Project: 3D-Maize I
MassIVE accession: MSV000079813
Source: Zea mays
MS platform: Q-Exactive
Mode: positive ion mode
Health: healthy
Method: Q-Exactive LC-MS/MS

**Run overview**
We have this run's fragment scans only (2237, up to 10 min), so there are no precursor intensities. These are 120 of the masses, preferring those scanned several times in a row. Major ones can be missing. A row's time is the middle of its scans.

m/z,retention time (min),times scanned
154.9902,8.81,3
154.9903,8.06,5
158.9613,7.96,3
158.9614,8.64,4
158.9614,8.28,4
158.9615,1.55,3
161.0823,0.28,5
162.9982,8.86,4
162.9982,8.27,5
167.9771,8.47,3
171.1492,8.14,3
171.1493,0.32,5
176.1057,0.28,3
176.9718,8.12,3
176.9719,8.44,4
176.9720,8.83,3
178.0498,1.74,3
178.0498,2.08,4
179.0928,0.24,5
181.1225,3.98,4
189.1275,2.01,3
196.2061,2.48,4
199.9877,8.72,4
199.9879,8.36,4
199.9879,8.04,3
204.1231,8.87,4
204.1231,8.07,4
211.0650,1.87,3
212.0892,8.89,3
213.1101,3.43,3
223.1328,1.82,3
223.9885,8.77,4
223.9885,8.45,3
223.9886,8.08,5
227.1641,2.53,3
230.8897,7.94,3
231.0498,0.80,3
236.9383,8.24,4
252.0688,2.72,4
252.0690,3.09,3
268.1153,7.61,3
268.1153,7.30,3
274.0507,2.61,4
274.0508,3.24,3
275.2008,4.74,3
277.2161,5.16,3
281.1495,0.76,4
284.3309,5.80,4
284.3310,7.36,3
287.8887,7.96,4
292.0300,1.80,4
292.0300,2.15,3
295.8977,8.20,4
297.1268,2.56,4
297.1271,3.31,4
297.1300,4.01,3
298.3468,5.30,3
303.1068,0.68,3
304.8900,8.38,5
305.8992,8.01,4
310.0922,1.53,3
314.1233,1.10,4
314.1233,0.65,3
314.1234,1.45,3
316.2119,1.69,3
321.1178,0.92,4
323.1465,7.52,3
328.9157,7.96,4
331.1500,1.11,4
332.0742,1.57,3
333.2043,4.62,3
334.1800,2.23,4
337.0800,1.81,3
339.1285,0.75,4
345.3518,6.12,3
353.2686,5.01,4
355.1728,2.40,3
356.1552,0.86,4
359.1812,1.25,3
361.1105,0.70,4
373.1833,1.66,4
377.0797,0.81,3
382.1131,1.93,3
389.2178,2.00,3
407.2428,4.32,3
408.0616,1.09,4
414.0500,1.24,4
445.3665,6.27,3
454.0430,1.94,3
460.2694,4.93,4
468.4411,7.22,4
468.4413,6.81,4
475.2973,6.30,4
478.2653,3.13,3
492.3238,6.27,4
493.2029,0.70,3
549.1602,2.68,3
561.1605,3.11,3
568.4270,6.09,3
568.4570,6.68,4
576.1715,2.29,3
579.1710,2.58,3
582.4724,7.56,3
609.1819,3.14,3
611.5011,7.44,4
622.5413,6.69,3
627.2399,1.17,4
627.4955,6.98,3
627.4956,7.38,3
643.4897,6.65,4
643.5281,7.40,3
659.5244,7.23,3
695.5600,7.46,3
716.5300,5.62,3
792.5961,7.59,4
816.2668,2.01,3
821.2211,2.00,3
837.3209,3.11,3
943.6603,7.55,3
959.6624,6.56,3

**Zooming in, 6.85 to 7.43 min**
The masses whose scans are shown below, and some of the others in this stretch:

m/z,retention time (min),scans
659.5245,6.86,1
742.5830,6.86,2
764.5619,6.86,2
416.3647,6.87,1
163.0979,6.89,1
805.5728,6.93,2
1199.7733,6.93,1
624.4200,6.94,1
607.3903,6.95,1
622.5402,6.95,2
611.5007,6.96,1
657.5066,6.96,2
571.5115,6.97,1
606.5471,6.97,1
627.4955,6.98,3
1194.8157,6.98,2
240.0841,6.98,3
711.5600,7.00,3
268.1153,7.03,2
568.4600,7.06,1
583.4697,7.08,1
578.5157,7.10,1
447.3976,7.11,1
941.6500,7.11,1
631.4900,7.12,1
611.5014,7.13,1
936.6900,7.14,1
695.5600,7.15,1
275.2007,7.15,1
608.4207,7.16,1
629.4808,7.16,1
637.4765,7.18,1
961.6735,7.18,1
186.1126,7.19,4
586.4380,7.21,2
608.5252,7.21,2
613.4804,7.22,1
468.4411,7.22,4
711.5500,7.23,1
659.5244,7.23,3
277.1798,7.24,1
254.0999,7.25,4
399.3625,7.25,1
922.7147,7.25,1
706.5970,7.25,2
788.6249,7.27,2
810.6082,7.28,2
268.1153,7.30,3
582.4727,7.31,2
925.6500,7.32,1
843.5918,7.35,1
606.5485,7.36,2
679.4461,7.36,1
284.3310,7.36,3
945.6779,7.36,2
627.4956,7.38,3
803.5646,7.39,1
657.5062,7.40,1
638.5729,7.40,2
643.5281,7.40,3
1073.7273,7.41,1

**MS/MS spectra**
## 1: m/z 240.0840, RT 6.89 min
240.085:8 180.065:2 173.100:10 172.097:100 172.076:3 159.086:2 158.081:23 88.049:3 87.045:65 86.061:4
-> Ion C9H15NNaO5+, likely [M+Na]+ of C9H15NO5; structure open. Class: Carboxylic acids and derivatives. Another ion of the same compound would help confirm this.
Annotated peaks:
  87.045 C4H7O2+ (C5H8NNaO3 lost)
  158.081 C7H12NO3+ (C2H3NaO2 lost)
  172.097 C8H14NO3+ (CHNaO2 lost)
  240.085 C9H15NNaO5+ precursor

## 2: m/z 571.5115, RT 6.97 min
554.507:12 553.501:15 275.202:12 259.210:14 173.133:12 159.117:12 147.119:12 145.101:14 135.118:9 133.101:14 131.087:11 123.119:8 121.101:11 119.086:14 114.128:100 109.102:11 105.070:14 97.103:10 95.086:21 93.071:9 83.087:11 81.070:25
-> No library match. No confident formula. Precursor loses H2O to 553.501. Small ions: 173.133 C13H17+, 159.117 C12H15+, 145.101 C11H13+, 133.101 C10H13+, 119.086 C9H11+, 114.128 C7H16N+, 109.102 C8H13+, 105.070 C8H9+, 95.086 C7H11+, 81.070 C6H9+.

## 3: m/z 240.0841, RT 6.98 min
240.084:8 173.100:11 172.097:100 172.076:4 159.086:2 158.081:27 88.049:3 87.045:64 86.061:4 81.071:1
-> Ion C9H15NNaO5+, likely [M+Na]+ of C9H15NO5; structure open. Class: Carboxylic acids and derivatives. Another ion of the same compound would help confirm this.
Annotated peaks:
  87.045 C4H7O2+ (C5H8NNaO3 lost)
  158.081 C7H12NO3+ (C2H3NaO2 lost)
  172.097 C8H14NO3+ (CHNaO2 lost)
  240.084 C9H15NNaO5+ precursor

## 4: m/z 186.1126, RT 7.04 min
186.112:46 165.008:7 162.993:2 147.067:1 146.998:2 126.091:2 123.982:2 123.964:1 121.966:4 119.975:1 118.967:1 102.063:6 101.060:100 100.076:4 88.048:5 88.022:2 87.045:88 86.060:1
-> Composition C9H16NO3+; not identified further.
Annotated peaks:
  87.045 C4H7O2+ (C5H9NO lost)
  100.076 C5H10NO+ (C4H6O2 lost)
  101.060 C5H9O2+ (C4H7NO lost)
  186.112 C9H16NO3+ precursor

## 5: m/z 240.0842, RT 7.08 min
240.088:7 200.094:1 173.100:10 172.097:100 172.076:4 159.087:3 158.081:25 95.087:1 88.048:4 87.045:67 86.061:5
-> Ion C9H15NNaO5+, likely [M+Na]+ of C9H15NO5; structure open. Class: Carboxylic acids and derivatives. Another ion of the same compound would help confirm this.
Annotated peaks:
  86.061 C4H8NO+ (C5H7NaO4 lost)
  87.045 C4H7O2+ (C5H8NNaO3 lost)
  158.081 C7H12NO3+ (C2H3NaO2 lost)
  172.097 C8H14NO3+ (CHNaO2 lost)

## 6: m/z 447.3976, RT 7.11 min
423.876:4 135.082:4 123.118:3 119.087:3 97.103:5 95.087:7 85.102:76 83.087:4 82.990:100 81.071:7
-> Ion formula probably C26H56O3P+.
Possible structures for C26H55O3P [M+H]+ (probability):
  ditridecyl hydrogen phosphite, CCCCCCCCCCCCCOP(O)OCCCCCCCCCCCCC: 0.21
  didodecyl ethyl phosphite, CCCCCCCCCCCCOP(OCC)OCCCCCCCCCCCC: 0.07
  not listed: 0.72
Annotated peaks:
  81.071 C6H9+
  82.990 H4O3P+
  85.102 C6H13+
  95.087 C7H11+

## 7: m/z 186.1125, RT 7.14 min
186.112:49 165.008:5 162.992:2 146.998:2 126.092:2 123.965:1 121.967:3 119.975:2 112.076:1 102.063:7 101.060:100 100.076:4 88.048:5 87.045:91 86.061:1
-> Composition C9H16NO3+; not identified further.
Annotated peaks:
  87.045 C4H7O2+ (C5H9NO lost)
  100.076 C5H10NO+ (C4H6O2 lost)
  101.060 C5H9O2+ (C4H7NO lost)
  186.112 C9H16NO3+ precursor

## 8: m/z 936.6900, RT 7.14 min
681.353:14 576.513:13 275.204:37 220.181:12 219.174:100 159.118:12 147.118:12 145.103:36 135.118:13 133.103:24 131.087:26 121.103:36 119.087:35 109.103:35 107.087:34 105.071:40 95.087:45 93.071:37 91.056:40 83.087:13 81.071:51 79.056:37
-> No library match. No confident formula. Small ions: 159.118 C12H15+, 147.118 C11H15+, 135.118 C10H15+, 105.071 C8H9+.

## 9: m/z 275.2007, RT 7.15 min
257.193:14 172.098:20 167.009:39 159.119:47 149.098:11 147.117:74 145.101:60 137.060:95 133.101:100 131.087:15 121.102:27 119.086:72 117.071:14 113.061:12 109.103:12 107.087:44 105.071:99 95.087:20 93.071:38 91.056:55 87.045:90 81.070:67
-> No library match. No confident formula. Small ions: 147.117 C11H15+, 145.101 C11H13+, 133.101 C10H13+, 131.087 C10H11+, 119.086 C9H11+, 117.071 C9H9+, 113.061 C6H9O2+, 87.045 C4H7O2+, 81.070 C6H9+.

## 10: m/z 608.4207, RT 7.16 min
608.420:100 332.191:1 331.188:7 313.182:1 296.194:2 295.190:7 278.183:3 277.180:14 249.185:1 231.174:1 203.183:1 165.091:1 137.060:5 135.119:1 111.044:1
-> Ion formula probably C36H60NNaO3P+. Another ion of the same compound would help confirm this.

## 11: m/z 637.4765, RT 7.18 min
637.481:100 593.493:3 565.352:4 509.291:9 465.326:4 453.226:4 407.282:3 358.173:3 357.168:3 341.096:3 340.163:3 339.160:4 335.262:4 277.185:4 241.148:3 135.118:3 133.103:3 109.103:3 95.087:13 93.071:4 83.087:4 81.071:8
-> Ion formula probably C39H66NaO5+. This scan alone may not settle the call.

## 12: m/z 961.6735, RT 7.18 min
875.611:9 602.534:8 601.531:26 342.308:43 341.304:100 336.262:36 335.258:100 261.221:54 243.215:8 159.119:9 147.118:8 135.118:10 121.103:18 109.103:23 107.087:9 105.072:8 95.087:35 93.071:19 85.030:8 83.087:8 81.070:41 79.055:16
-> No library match. No confident formula. Small ions: 147.118 C11H15+, 107.087 C8H11+, 81.070 C6H9+, 79.055 C6H7+.

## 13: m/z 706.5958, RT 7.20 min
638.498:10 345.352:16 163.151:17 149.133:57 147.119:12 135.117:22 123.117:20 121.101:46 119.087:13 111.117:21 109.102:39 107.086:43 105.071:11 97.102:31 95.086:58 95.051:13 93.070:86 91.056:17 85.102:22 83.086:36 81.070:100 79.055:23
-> Ion formula probably C43H80NO6+.
Annotated peaks:
  79.055 C6H7+
  81.070 C6H9+
  83.086 C6H11+
  85.102 C6H13+
  93.070 C7H9+
  95.086 C7H11+
  97.102 C7H13+
  107.086 C8H11+
  109.102 C8H13+
  111.117 C8H15+
  135.117 C10H15+
  149.133 C11H17+
  345.352 C25H45+

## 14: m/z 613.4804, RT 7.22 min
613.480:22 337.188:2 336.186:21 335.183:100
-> Ion formula probably C37H66NaO5+. Another ion of the same compound would help confirm this.
Annotated peaks:
  335.183 C17H28NaO5+
  613.480 C37H66NaO5+ precursor

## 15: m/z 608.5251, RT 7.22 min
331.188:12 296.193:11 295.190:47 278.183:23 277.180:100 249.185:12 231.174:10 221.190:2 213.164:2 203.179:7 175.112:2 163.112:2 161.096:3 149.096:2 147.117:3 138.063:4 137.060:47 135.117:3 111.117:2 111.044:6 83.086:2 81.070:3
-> Ion formula probably C37H70NO5+. Another ion of the same compound would help confirm this.
Annotated peaks:
  111.044 C6H7O2+
  137.060 C8H9O2+
  203.179 C15H23+
  231.174 C16H23O+
  249.185 C16H25O2+
  277.180 C17H25O3+
  295.190 C17H27O4+

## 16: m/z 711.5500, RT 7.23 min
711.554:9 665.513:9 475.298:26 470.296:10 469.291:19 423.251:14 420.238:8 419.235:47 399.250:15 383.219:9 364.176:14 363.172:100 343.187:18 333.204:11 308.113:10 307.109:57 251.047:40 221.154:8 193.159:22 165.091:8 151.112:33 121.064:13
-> Ion formula probably C43H76NaO6+. Another ion of the same compound would help confirm this.

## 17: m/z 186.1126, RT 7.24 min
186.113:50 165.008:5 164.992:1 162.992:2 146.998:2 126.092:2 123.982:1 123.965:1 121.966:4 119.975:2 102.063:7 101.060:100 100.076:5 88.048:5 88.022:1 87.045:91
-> Composition C9H16NO3+; not identified further.
Annotated peaks:
  87.045 C4H7O2+ (C5H9NO lost)
  100.076 C5H10NO+ (C4H6O2 lost)
  101.060 C5H9O2+ (C4H7NO lost)
  186.113 C9H16NO3+ precursor

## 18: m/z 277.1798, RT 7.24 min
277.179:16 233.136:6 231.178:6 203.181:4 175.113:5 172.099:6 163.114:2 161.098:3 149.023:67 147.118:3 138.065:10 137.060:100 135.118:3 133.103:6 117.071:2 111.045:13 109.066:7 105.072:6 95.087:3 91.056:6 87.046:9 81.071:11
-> Ion C17H25O3+, likely [M+H]+ of C17H24O3; structure open.
Annotated peaks:
  81.071 C6H9+ (C11H16O3 lost)
  111.045 C6H7O2+ (C11H18O lost)
  137.060 C8H9O2+ (C9H16O lost)
  149.023 C8H5O3+ (C9H20 lost)
  175.113 C12H15O+ (C5H10O2 lost)
  203.181 C15H23+ (C2H2O3 lost)
  277.179 C17H25O3+ precursor

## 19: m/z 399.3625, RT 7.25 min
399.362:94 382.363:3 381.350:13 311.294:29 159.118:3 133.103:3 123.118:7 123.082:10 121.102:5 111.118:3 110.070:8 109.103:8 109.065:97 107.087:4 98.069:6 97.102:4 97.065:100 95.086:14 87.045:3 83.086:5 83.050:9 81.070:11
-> [M+H]+ of C28H46O; best candidate, uncertain: campest-4-en-3-one, CC(C)C(C)CCC(C)C1CCC2C3CCC4=CC(=O)CCC4(C)C3CCC12C. Class: Steroids and steroid derivatives.
Possible structures for C28H46O [M+H]+ (probability):
  campest-4-en-3-one, CC(C)C(C)CCC(C)C1CCC2C3CCC4=CC(=O)CCC4(C)C3CCC12C: 0.68
  CCC(C)CCCC(C)C1CCC2C3CCC4=CC(=O)CCC4(C)C3CCC12C: 0.03
  not listed: 0.29
Annotated peaks:
  81.070 C6H9+
  83.086 C6H11+
  95.086 C7H11+
  97.065 C6H9O+
  109.065 C7H9O+
  399.362 C28H47O+ precursor

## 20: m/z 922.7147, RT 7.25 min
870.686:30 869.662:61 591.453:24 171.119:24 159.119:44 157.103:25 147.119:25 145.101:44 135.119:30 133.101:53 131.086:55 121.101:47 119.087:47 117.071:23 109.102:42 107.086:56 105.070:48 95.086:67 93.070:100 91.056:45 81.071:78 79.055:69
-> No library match. No confident formula. Small ions: 145.101 C11H13+, 133.101 C10H13+, 131.086 C10H11+, 109.102 C8H13+, 107.086 C8H11+, 105.070 C8H9+, 95.086 C7H11+, 93.070 C7H9+, 81.071 C6H9+, 79.055 C6H7+.

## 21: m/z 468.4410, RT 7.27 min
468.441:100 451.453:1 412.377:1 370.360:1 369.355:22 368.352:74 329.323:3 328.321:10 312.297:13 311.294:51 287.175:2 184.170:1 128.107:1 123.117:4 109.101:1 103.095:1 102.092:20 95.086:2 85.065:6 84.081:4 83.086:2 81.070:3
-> [M+H]+ of C29H57NO3; a weak lead is CCCCCCCCCCCCCCCCCC(=O)OCCN1C(C)(C)CC(O)CC1(C)C or something close to it. Class: Fatty Acyls.
Annotated peaks:
  84.081 C5H10N+
  85.065 C5H9O+
  102.092 C5H12NO+
  311.294 C20H39O2+ (C9H19NO lost)
  328.321 C20H42NO2+ (C9H16O lost)
  368.352 C23H46NO2+ (C6H12O lost)
  468.441 C29H58NO3+ precursor

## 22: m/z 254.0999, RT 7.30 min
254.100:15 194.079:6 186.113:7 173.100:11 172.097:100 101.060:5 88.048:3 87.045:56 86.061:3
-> [M+Na]+ of C10H17NO5; best candidate, uncertain: 2-[acetyl(2-acetyloxyethyl)amino]ethyl acetate, CC(=O)OCCN(CCOC(C)=O)C(C)=O. Class: Carboxylic acids and derivatives.
Possible structures for C10H17NO5 [M+Na]+ (probability):
  2-[acetyl(2-acetyloxyethyl)amino]ethyl acetate, CC(=O)OCCN(CCOC(C)=O)C(C)=O: 0.65
  not listed: 0.35
Annotated peaks:
  87.045 C4H7O2+ (C6H10NNaO3 lost)
  101.060 C5H9O2+ (C5H8NNaO3 lost)
  172.097 C8H14NO3+ (C2H3NaO2 lost)
  186.113 C9H16NO3+ (CHNaO2 lost)
  194.079 C8H13NNaO3+ (C2H4O2 lost)
  254.100 C10H17NNaO5+ precursor

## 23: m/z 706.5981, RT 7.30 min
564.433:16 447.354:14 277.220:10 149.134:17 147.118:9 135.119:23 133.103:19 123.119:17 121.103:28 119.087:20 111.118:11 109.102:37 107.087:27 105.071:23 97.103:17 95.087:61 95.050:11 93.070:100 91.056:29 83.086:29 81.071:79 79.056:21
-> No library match. No confident formula. Small ions: 147.118 C11H15+, 111.118 C8H15+, 109.102 C8H13+, 95.050 C6H7O+, 93.070 C7H9+, 83.086 C6H11+.

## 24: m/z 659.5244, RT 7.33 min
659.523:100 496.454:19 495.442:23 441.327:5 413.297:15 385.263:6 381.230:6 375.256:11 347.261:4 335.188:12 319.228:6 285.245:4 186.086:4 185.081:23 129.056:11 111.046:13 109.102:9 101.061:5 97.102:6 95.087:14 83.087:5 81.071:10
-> Ion formula probably C41H71O6+.

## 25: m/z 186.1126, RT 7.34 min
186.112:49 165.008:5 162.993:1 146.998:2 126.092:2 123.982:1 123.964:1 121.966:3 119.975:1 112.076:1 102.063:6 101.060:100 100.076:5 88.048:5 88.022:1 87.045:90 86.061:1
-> Composition C9H16NO3+; not identified further.
Annotated peaks:
  87.045 C4H7O2+ (C5H9NO lost)
  100.076 C5H10NO+ (C4H6O2 lost)
  101.060 C5H9O2+ (C4H7NO lost)
  186.112 C9H16NO3+ precursor

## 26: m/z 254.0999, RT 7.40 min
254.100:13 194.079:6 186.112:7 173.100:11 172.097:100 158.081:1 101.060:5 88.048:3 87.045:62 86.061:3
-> [M+Na]+ of C10H17NO5; best candidate, uncertain: 2-[acetyl(2-acetyloxyethyl)amino]ethyl acetate, CC(=O)OCCN(CCOC(C)=O)C(C)=O. Class: Carboxylic acids and derivatives.
Possible structures for C10H17NO5 [M+Na]+ (probability):
  2-[acetyl(2-acetyloxyethyl)amino]ethyl acetate, CC(=O)OCCN(CCOC(C)=O)C(C)=O: 0.65
  not listed: 0.35
Annotated peaks:
  87.045 C4H7O2+ (C6H10NNaO3 lost)
  101.060 C5H9O2+ (C5H8NNaO3 lost)
  172.097 C8H14NO3+ (C2H3NaO2 lost)
  186.112 C9H16NO3+ (CHNaO2 lost)
  194.079 C8H13NNaO3+ (C2H4O2 lost)
  254.100 C10H17NNaO5+ precursor

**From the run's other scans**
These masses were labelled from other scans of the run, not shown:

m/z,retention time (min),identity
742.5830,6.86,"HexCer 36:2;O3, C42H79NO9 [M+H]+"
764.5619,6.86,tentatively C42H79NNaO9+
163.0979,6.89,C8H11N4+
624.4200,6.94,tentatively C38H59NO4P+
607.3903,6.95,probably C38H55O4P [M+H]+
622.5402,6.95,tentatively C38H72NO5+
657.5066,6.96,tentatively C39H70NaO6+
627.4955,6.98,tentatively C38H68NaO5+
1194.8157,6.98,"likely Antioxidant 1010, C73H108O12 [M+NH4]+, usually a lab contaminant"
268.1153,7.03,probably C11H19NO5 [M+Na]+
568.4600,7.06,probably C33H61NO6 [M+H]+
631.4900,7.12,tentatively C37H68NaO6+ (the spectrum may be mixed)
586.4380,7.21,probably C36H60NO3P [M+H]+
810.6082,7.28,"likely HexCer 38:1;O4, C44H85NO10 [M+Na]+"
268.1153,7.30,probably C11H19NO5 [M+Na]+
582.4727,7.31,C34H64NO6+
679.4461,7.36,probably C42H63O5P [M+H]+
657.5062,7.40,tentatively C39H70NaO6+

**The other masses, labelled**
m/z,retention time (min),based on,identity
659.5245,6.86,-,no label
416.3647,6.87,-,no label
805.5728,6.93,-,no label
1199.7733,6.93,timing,"probably [M+Na]+ of the molecule that gives 1194.8157 (likely Antioxidant 1010), usually a lab contaminant"
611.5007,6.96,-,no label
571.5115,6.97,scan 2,no label
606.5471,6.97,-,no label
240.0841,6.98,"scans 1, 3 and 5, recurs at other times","probably C9H15NO5 [M+Na]+ (perhaps background, or a peak's tail)"
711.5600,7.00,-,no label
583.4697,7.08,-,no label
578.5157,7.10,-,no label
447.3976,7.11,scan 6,tentatively C26H56O3P+
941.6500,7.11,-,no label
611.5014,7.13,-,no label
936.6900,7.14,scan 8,no label
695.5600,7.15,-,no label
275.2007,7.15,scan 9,no label
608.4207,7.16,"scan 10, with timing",probably [M+Na]+ of the molecule that gives 586.4380 (C36H60NO3P)
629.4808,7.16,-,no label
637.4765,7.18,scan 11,tentatively C39H66NaO5+
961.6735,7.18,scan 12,no label
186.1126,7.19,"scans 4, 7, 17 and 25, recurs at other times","C9H16NO3+ (perhaps background, or a peak's tail)"
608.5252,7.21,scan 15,tentatively C37H70NO5+
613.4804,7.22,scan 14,tentatively C37H66NaO5+
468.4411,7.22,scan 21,"tentatively CCCCCCCCCCCCCCCCCC(=O)OCCN1C(C)(C)CC(O)CC1(C)C or an isomer, C29H57NO3 [M+H]+, usually a lab contaminant"
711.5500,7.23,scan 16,tentatively C43H76NaO6+
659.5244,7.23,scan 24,tentatively C41H71O6+
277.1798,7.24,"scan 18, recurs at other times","probably C17H24O3 [M+H]+ (perhaps background, or a peak's tail)"
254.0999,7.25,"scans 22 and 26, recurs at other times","tentatively 2-[acetyl(2-acetyloxyethyl)amino]ethyl acetate, C10H17NO5 [M+Na]+, usually a lab contaminant (perhaps background, or a peak's tail)"
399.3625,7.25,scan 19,"tentatively campest-4-en-3-one, C28H46O [M+H]+"
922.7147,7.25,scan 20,no label
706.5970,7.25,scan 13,tentatively C43H80NO6+
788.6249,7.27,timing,probably [M+H]+ of the molecule that gives 810.6082 (likely HexCer 38:1;O4)
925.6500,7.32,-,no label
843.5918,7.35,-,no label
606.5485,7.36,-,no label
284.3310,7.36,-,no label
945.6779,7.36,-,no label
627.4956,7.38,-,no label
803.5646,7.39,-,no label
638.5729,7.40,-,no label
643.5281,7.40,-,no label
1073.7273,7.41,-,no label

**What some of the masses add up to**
- At 6.98 min, 2 masses probably come from one molecule, likely Antioxidant 1010 (C73H108O12), usually a lab contaminant: 1194.8157 [M+NH4]+ and 1199.7733 [M+Na]+.
- At 7.21 min, 2 masses probably come from one molecule, C36H60NO3P: 586.4380 [M+H]+ and 608.4207 [M+Na]+.
- At 7.28 min, 2 masses probably come from one molecule, likely HexCer 38:1;O4 (C44H85NO10): 810.6082 [M+Na]+ and 788.6249 [M+H]+.